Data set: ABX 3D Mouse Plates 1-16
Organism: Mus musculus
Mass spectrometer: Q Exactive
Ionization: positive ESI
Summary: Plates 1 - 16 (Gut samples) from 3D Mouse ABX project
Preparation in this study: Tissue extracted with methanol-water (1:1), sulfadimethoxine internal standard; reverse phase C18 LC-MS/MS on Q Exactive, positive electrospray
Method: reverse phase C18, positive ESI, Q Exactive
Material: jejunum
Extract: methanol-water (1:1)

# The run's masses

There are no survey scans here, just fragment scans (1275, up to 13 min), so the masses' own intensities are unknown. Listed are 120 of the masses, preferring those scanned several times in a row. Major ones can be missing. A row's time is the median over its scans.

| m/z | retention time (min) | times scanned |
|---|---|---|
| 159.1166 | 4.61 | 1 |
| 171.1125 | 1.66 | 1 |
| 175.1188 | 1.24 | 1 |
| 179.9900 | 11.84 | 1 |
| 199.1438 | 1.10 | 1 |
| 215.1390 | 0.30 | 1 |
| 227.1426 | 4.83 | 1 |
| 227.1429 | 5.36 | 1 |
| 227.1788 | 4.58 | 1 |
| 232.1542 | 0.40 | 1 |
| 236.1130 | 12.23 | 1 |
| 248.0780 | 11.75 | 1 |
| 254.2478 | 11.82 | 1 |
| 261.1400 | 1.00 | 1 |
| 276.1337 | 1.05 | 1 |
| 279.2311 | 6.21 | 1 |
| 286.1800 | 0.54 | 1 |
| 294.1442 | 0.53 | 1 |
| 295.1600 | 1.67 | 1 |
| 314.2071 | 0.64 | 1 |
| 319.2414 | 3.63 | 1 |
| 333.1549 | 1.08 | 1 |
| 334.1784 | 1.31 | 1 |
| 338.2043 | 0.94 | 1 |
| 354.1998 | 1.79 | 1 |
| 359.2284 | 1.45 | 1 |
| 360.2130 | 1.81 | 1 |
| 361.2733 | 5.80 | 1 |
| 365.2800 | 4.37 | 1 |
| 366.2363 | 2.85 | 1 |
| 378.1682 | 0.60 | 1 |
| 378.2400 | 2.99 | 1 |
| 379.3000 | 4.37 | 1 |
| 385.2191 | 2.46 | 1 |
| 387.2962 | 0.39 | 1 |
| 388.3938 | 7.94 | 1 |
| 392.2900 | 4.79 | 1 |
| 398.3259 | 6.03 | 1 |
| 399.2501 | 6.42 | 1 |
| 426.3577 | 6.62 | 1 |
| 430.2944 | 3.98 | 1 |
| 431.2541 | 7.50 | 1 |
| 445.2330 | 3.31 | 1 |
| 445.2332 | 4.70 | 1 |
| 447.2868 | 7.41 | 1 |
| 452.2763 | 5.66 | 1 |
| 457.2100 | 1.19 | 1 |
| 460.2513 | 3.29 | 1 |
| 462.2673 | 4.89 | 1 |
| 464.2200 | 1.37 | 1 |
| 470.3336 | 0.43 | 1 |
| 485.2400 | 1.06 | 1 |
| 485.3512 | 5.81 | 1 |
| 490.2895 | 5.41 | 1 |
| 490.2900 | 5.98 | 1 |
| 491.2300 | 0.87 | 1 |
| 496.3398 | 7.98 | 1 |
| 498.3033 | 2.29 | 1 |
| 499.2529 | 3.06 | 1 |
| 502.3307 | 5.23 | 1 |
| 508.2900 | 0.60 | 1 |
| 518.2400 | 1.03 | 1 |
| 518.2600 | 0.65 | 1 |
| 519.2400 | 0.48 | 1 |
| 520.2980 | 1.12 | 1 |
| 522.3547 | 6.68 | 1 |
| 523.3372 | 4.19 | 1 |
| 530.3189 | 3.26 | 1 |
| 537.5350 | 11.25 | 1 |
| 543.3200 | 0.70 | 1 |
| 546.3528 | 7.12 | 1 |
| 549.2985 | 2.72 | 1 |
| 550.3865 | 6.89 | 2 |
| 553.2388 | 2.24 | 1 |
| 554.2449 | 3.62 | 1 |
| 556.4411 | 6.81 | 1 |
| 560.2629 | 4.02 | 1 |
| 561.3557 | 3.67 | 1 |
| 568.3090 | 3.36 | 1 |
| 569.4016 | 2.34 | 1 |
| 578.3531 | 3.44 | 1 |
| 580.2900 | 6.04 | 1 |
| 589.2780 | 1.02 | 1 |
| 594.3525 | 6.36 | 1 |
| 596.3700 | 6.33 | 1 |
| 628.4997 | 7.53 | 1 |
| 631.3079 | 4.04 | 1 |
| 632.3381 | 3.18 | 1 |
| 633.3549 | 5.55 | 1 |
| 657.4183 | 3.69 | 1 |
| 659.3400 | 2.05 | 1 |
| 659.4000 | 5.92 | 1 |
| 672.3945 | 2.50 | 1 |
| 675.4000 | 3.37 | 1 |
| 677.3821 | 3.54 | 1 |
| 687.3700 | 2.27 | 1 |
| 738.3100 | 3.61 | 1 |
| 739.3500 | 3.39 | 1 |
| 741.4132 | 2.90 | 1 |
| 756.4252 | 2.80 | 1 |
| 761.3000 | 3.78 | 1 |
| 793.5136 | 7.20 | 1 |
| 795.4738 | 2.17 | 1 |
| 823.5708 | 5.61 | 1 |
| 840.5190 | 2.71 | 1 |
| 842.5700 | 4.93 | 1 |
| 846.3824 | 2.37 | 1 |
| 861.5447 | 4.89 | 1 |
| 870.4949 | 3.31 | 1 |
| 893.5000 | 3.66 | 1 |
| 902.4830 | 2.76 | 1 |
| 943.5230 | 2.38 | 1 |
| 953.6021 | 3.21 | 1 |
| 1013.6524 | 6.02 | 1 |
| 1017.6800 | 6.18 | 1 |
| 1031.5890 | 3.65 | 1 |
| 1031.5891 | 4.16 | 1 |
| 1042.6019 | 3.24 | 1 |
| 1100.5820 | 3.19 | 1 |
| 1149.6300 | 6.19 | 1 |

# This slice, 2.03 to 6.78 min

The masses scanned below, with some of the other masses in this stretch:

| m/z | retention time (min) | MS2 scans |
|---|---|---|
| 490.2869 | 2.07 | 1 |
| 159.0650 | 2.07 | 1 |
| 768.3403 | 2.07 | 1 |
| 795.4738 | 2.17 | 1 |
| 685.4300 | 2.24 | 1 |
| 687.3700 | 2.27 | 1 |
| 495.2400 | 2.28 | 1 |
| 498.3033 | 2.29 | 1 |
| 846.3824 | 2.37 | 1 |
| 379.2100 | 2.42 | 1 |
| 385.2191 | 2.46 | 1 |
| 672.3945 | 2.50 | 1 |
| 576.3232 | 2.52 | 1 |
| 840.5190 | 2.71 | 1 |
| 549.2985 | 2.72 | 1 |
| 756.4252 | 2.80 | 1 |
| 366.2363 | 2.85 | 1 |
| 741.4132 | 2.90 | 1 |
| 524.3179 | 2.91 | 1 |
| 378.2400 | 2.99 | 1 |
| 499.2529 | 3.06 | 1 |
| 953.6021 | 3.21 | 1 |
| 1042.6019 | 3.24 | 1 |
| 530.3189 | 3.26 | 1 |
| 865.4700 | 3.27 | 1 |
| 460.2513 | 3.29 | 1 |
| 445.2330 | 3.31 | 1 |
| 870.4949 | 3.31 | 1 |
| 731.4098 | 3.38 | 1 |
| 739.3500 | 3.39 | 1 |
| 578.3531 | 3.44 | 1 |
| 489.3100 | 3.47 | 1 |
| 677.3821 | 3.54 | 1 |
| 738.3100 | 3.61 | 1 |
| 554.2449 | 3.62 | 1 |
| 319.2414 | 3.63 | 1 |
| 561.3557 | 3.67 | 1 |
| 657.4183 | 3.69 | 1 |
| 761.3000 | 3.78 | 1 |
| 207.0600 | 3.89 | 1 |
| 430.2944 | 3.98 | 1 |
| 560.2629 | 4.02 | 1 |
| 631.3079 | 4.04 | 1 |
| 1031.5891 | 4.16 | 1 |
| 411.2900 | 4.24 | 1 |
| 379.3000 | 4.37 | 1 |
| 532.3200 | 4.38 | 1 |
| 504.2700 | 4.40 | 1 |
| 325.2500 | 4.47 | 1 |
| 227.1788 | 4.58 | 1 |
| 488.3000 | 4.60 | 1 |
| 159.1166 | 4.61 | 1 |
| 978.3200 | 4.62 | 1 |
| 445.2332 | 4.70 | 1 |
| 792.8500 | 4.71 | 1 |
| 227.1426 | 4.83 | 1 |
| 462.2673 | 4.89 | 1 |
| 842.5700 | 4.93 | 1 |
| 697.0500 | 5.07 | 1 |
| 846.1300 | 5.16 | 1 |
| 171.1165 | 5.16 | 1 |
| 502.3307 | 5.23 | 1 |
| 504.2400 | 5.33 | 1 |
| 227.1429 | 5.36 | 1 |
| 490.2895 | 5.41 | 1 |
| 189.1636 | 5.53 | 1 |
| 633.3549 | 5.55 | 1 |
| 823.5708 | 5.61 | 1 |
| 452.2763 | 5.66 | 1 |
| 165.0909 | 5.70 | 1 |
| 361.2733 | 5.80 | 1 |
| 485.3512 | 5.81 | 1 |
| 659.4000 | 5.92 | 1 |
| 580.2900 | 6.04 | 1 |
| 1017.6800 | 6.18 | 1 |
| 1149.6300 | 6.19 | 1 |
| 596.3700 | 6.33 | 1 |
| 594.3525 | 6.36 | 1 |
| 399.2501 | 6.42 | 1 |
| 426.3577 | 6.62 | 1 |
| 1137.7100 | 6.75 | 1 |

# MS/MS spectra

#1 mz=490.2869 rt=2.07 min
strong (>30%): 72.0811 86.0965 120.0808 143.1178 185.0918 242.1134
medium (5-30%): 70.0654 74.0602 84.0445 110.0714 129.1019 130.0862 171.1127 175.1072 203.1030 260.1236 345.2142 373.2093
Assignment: C21H40N5O8+; most likely C21H39N5O8 as [M+H]+. No structure assigned.
Fragment ions: 70.0654: C4H8N+; 72.0811: C4H10N+; 74.0602: C3H8NO+; 84.0445: C4H6NO+; 86.0965: C5H12N+; 110.0714: C5H8N3+; 120.0808: C8H10N+; 130.0862: C6H12NO2+; 143.1178: C7H15N2O+; 171.1127: C8H15N2O2+; 175.1072: C7H15N2O3+; 185.0918: C8H13N2O3+; 203.1030: C8H15N2O4+; 242.1134: C10H16N3O4+; 260.1236: C10H18N3O5+; 345.2142: C15H29N4O5+ (loss of C6H11NO3)

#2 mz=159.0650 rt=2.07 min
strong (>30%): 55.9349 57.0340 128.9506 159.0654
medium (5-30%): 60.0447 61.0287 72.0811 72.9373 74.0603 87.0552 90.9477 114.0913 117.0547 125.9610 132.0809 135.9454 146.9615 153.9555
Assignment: Best ion formula, uncertain: C7H11O4+.

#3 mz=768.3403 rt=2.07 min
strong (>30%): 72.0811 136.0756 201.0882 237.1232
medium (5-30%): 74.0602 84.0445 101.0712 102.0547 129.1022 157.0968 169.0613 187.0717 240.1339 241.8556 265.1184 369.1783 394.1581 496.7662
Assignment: C33H50N7O14+; most likely C33H49N7O14 as [M+H]+. No structure assigned.
Fragment ions: 72.0811: C4H10N+; 74.0602: C3H8NO+; 84.0445: C4H6NO+; 101.0712: C4H9N2O+; 102.0547: C4H8NO2+; 136.0756: C8H10NO+; 157.0968: C7H13N2O2+; 169.0613: C7H9N2O3+; 201.0882: C9H9N6+; 237.1232: C12H17N2O3+; 240.1339: C11H18N3O3+; 265.1184: C13H17N2O4+
Chance of each structure for C33H49N7O14 [M+H]+: CC(NC(=O)C(CCC(=O)O)NC(=O)C(NC(=O)CNC(=O)C(CCC(=O)O)NC(=O)C(Cc1ccc(O)cc1)NC(=O)C(N)C(C)O)C(C)C)C(=O)O (in silico): 0.17; something else: 0.83

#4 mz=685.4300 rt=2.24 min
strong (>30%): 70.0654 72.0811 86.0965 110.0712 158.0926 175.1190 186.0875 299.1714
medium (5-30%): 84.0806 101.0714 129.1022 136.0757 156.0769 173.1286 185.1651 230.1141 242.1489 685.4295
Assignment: Fragments with one fitting formula: 173.1286 C8H17N2O2+, 158.0926 C6H12N3O2+, 156.0769 C6H10N3O2+, 136.0757 C8H10NO+, 110.0712 C5H8N3+, 101.0714 C4H9N2O+, 86.0965 C5H12N+, 84.0806 C5H10N+, 72.0811 C4H10N+, 70.0654 C4H8N+.

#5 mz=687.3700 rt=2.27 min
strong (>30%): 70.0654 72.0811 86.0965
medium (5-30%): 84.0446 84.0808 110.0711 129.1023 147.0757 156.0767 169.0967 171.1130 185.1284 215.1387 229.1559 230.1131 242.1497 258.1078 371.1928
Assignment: Fragments with one fitting formula: 171.1130 C8H15N2O2+, 156.0767 C6H10N3O2+, 110.0711 C5H8N3+, 86.0965 C5H12N+, 84.0808 C5H10N+, 84.0446 C4H6NO+, 72.0811 C4H10N+, 70.0654 C4H8N+.

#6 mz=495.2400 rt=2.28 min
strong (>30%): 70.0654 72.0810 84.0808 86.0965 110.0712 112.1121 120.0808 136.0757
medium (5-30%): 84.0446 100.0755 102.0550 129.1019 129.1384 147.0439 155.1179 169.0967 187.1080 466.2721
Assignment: Fragments with one fitting formula: 155.1179 C8H15N2O+, 136.0757 C8H10NO+, 129.1384 C7H17N2+, 120.0808 C8H10N+, 112.1121 C7H14N+, 110.0712 C5H8N3+, 102.0550 C4H8NO2+, 100.0755 C5H10NO+, 86.0965 C5H12N+, 84.0808 C5H10N+, 84.0446 C4H6NO+, 72.0810 C4H10N+, 70.0654 C4H8N+. Formula candidates: C18H35N6O10+ 0.09.

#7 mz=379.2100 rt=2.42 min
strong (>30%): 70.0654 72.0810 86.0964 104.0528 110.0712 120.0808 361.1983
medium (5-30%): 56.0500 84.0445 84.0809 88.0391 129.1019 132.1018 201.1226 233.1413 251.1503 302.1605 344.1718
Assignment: Formula candidates: C17H27N6O4+ 0.50. Top candidate: [M+H]+ of C17H26N6O4. If C17H27N6O4+: assigned ions: 361.1983 C17H25N6O3+, 344.1718 C17H22N5O3+, 302.1605 C15H20N5O2+, 251.1503 C12H19N4O2+, 201.1226 C9H17N2O3+, 132.1018 C6H14NO2+, 120.0808 C8H10N+, 110.0712 C5H8N3+, 88.0391 C3H6NO2+, 86.0964 C5H12N+, 84.0809 C5H10N+, 84.0445 C4H6NO+, 72.0810 C4H10N+, 70.0654 C4H8N+, 56.0500 C3H6N+.

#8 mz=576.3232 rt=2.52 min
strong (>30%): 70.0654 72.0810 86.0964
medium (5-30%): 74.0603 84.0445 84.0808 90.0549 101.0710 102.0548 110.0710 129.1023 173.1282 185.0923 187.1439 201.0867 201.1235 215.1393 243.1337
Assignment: Fragments with one fitting formula: 173.1282 C8H17N2O2+, 110.0710 C5H8N3+, 102.0548 C4H8NO2+, 101.0710 C4H9N2O+, 90.0549 C3H8NO2+, 86.0964 C5H12N+, 84.0808 C5H10N+, 84.0445 C4H6NO+, 74.0603 C3H8NO+, 72.0810 C4H10N+, 70.0654 C4H8N+. Formula candidates: C25H46N5O10+ 0.31.

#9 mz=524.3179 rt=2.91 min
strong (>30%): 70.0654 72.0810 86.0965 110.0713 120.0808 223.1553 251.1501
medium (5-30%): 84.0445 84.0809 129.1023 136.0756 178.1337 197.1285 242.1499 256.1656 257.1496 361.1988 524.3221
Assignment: Fragments with one fitting formula: 136.0756 C8H10NO+, 120.0808 C8H10N+, 110.0713 C5H8N3+, 86.0965 C5H12N+, 84.0809 C5H10N+, 84.0445 C4H6NO+, 72.0810 C4H10N+, 70.0654 C4H8N+.

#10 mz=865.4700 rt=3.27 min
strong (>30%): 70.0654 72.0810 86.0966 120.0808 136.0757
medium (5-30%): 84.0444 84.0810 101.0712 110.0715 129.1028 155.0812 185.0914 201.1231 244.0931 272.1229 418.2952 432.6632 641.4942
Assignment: Fragments with one fitting formula: 136.0757 C8H10NO+, 120.0808 C8H10N+, 110.0715 C5H8N3+, 101.0712 C4H9N2O+, 86.0966 C5H12N+, 84.0810 C5H10N+, 84.0444 C4H6NO+, 72.0810 C4H10N+, 70.0654 C4H8N+.

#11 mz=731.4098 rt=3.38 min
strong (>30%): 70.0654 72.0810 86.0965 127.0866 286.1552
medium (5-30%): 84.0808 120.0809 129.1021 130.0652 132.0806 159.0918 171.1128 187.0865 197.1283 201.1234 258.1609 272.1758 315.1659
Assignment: [M+H]+ of C35H54N8O9; a weak lead is CC(C)CC(N)C(=O)N1CCCC1C(=O)NC(Cc1ccccc1)C(=O)NC(CC(N)=O)C(=O)NC(CCC(N)=O)C(=O)NC(CC(C)C)C(=O)O or something close to it. A better scan would help confirm this.
Fragment ions: 70.0654: C4H8N+; 72.0810: C4H10N+; 84.0808: C5H10N+; 86.0965: C5H12N+; 120.0809: C8H10N+; 127.0866: C6H11N2O+; 130.0652: C9H8N+; 132.0806: C9H10N+; 159.0918: C10H11N2+; 171.1128: C8H15N2O2+; 187.0865: C11H11N2O+; 197.1283: C10H17N2O2+; 201.1234: C9H17N2O3+; 258.1609: C15H20N3O+; 272.1758: C16H22N3O+; 286.1552: C16H20N3O2+
Chance of each structure for C35H54N8O9 [M+H]+: CC(C)CC(N)C(=O)N1CCCC1C(=O)NC(Cc1ccccc1)C(=O)NC(CC(N)=O)C(=O)NC(CCC(N)=O)C(=O)NC(CC(C)C)C(=O)O: 0.22; something else: 0.78

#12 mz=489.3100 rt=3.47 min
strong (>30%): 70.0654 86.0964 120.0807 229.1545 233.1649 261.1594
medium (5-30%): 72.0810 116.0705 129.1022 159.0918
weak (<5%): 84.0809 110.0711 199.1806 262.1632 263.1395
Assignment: Fragments with one fitting formula: 159.0918 C10H11N2+, 120.0807 C8H10N+, 116.0705 C5H10NO2+, 86.0964 C5H12N+, 72.0810 C4H10N+, 70.0654 C4H8N+. Formula candidates: C31H41N2O3+ 0.47.

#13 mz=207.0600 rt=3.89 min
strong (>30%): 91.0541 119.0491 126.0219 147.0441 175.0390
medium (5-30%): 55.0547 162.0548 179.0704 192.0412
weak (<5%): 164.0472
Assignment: Fragments with one fitting formula: 91.0541 C7H7+, 55.0547 C4H7+.

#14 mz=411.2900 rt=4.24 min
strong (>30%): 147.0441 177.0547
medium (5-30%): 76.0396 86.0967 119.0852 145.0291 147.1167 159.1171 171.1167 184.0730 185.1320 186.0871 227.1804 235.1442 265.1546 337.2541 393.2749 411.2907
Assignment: Fragments with one fitting formula: 171.1167 C13H15+, 159.1171 C12H15+, 147.1167 C11H15+, 119.0852 C9H11+, 86.0967 C5H12N+, 76.0396 C2H6NO2+.

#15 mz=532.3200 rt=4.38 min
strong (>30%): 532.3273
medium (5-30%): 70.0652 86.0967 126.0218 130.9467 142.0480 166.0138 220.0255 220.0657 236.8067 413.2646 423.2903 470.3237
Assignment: Fragments with one fitting formula: 86.0967 C5H12N+, 70.0652 C4H8N+.

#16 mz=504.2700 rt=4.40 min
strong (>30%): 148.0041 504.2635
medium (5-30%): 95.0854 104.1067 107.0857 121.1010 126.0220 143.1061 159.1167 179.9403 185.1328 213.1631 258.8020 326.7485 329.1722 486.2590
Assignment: Neutral losses: H2O to 486.2590. Fragments with one fitting formula: 159.1167 C12H15+, 121.1010 C9H13+, 107.0857 C8H11+, 104.1067 C5H14NO+, 95.0854 C7H11+.

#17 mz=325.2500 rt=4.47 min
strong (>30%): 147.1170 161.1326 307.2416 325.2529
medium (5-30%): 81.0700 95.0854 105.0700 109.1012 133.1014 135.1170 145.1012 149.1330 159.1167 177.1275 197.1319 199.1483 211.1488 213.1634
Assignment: Fragments with one fitting formula: 161.1326 C12H17+, 159.1167 C12H15+, 149.1330 C11H17+, 147.1170 C11H15+, 145.1012 C11H13+, 135.1170 C10H15+, 133.1014 C10H13+, 109.1012 C8H13+, 105.0700 C8H9+, 95.0854 C7H11+, 81.0700 C6H9+.

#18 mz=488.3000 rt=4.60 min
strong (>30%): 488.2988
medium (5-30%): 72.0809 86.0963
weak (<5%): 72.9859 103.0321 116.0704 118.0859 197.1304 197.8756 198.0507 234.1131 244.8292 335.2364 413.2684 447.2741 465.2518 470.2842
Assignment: Best ion formula, uncertain: C28H42NO6+.
Fragment ions: 72.0809: C4H10N+; 86.0963: C5H12N+; 116.0704: C5H10NO2+; 118.0859: C5H12NO2+; 234.1131: C13H16NO3+; 335.2364: C24H31O+ (loss of C4H11NO5); 413.2684: C26H37O4+ (loss of C2H5NO2); 447.2741: C26H39O6+ (loss of C2H3N); 488.2988: C28H42NO6+ precursor

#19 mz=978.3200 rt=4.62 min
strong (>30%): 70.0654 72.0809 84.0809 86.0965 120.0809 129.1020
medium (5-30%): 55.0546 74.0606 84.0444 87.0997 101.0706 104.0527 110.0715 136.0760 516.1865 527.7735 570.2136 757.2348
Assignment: Fragments with one fitting formula: 136.0760 C8H10NO+, 120.0809 C8H10N+, 110.0715 C5H8N3+, 101.0706 C4H9N2O+, 86.0965 C5H12N+, 84.0809 C5H10N+, 84.0444 C4H6NO+, 74.0606 C3H8NO+, 72.0809 C4H10N+, 70.0654 C4H8N+, 55.0546 C4H7+.

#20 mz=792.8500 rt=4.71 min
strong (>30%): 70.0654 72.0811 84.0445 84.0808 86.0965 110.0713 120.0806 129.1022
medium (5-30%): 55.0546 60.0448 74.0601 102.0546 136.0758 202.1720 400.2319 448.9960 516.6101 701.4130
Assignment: Fragments with one fitting formula: 136.0758 C8H10NO+, 120.0806 C8H10N+, 110.0713 C5H8N3+, 102.0546 C4H8NO2+, 86.0965 C5H12N+, 84.0808 C5H10N+, 84.0445 C4H6NO+, 74.0601 C3H8NO+, 72.0811 C4H10N+, 70.0654 C4H8N+, 60.0448 C2H6NO+, 55.0546 C4H7+.

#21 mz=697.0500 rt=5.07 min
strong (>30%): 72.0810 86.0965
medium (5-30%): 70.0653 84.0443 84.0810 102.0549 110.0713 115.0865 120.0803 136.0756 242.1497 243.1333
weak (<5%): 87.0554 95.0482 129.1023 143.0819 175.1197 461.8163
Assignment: Fragments with one fitting formula: 136.0756 C8H10NO+, 120.0803 C8H10N+, 115.0865 C5H11N2O+, 110.0713 C5H8N3+, 102.0549 C4H8NO2+, 86.0965 C5H12N+, 84.0810 C5H10N+, 84.0443 C4H6NO+, 72.0810 C4H10N+, 70.0653 C4H8N+.

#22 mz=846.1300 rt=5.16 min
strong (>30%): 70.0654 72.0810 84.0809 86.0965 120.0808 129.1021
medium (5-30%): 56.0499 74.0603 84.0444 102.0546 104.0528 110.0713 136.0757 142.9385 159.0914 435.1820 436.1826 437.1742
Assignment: Fragments with one fitting formula: 159.0914 C10H11N2+, 136.0757 C8H10NO+, 120.0808 C8H10N+, 110.0713 C5H8N3+, 102.0546 C4H8NO2+, 86.0965 C5H12N+, 84.0809 C5H10N+, 84.0444 C4H6NO+, 74.0603 C3H8NO+, 72.0810 C4H10N+, 70.0654 C4H8N+, 56.0499 C3H6N+.

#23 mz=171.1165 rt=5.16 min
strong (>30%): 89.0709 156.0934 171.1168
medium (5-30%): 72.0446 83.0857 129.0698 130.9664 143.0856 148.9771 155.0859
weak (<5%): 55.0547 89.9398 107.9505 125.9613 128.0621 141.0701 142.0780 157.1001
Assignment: Composition C13H15+; not identified further. A better scan would help confirm this.

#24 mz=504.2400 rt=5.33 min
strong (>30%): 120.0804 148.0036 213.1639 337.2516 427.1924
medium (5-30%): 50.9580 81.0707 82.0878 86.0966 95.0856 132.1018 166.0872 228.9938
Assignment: Fragments with one fitting formula: 132.1018 C6H14NO2+, 120.0804 C8H10N+, 95.0856 C7H11+, 86.0966 C5H12N+. Formula candidates: C30H35ClN3O2+ 0.09.

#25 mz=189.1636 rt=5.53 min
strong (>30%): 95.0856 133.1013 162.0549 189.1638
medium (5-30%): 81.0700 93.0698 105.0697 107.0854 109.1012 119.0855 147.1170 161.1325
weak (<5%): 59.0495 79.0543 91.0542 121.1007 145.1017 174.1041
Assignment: Composition C14H21+; not identified further.
Fragment ions: 79.0543: C6H7+ (loss of C8H14); 81.0700: C6H9+ (loss of C8H12); 91.0542: C7H7+ (loss of C7H14); 93.0698: C7H9+ (loss of C7H12); 95.0856: C7H11+ (loss of C7H10); 105.0697: C8H9+ (loss of C6H12); 107.0854: C8H11+ (loss of C6H10); 109.1012: C8H13+ (loss of C6H8); 119.0855: C9H11+ (loss of C5H10); 121.1007: C9H13+ (loss of C5H8); 133.1013: C10H13+ (loss of C4H8); 145.1017: C11H13+ (loss of C3H8); 147.1170: C11H15+ (loss of C3H6); 161.1325: C12H17+ (loss of C2H4); 189.1638: C14H21+ precursor

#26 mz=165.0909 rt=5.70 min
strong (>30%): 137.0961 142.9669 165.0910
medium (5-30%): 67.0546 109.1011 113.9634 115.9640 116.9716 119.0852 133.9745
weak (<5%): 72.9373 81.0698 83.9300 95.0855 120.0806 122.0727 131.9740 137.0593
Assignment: C10H13O2+; most likely C10H12O2 as [M+H]+. No structure assigned.

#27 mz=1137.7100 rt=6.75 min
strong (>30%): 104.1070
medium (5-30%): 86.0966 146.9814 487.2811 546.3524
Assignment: Fragments with one fitting formula: 104.1070 C5H14NO+, 86.0966 C5H12N+.

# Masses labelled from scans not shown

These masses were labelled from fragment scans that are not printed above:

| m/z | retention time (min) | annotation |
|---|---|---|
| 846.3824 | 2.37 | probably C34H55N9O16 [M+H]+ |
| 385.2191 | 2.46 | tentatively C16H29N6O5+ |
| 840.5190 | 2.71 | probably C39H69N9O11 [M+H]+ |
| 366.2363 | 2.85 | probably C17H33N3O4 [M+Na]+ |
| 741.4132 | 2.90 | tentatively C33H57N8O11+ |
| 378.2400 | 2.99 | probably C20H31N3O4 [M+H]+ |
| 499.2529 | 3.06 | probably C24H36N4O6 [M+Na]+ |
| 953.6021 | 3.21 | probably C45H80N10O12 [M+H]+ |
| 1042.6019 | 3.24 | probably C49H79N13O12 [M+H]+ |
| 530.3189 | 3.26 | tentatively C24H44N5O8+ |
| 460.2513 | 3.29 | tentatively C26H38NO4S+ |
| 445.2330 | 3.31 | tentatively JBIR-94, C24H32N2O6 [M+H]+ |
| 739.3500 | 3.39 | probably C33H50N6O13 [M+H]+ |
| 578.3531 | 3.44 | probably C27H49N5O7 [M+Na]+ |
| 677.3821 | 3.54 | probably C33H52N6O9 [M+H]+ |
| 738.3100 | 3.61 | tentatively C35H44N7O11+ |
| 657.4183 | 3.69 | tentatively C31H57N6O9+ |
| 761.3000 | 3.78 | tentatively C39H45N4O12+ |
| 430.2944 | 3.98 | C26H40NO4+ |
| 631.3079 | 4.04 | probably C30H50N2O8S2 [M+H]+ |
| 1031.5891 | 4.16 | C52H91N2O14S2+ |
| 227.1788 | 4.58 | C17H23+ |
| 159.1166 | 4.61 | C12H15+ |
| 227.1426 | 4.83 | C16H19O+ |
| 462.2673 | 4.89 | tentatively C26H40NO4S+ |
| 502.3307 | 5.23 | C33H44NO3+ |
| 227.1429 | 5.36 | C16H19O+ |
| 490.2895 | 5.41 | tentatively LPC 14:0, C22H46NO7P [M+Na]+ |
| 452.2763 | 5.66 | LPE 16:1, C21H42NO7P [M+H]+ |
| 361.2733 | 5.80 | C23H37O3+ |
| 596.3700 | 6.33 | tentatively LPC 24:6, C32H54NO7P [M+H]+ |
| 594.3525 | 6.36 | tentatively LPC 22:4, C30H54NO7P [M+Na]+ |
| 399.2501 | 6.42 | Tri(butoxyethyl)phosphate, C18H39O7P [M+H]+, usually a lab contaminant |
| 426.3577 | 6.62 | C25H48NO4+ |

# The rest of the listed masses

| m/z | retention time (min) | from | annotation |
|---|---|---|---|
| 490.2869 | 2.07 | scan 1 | probably C21H39N5O8 [M+H]+ |
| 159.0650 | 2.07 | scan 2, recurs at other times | tentatively C7H11O4+ (perhaps background, or a peak's tail) |
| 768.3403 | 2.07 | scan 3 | probably C33H49N7O14 [M+H]+ |
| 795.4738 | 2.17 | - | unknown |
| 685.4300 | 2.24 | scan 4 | unknown |
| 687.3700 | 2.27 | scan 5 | unknown |
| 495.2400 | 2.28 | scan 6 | unknown |
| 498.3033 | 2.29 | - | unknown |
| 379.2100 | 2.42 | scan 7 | unknown |
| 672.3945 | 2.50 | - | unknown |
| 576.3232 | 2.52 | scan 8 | unknown |
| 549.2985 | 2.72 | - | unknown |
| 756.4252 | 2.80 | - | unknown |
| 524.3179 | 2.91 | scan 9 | unknown |
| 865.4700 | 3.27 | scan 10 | unknown |
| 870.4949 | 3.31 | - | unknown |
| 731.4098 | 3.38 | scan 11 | tentatively CC(C)CC(N)C(=O)N1CCCC1C(=O)NC(Cc1ccccc1)C(=O)NC(CC(N)=O)C(=O)NC(CCC(N)=O)C(=O)NC(CC(C)C)C(=O)O or an isomer, C35H54N8O9 [M+H]+ |
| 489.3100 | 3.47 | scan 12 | unknown |
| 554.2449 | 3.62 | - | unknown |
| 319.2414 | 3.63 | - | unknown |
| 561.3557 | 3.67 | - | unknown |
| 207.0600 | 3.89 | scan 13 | unknown |
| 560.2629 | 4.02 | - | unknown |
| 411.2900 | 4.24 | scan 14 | unknown |
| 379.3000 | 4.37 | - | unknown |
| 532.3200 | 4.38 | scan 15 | unknown |
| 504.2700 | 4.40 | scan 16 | unknown |
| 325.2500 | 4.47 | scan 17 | unknown |
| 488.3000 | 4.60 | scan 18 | tentatively C28H42NO6+ |
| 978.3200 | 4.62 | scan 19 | unknown |
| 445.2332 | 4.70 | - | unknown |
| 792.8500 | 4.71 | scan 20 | unknown |
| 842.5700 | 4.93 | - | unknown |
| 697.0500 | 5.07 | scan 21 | unknown |
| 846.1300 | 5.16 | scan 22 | unknown |
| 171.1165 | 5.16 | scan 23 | probably C13H15+ |
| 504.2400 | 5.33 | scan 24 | unknown |
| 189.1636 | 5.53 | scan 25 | C14H21+ |
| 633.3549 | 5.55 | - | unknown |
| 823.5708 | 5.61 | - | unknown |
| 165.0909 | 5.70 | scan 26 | probably C10H12O2 [M+H]+ |
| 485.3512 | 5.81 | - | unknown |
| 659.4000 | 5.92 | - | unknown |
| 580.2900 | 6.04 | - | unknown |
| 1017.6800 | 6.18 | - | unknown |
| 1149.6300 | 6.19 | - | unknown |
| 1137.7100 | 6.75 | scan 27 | unknown |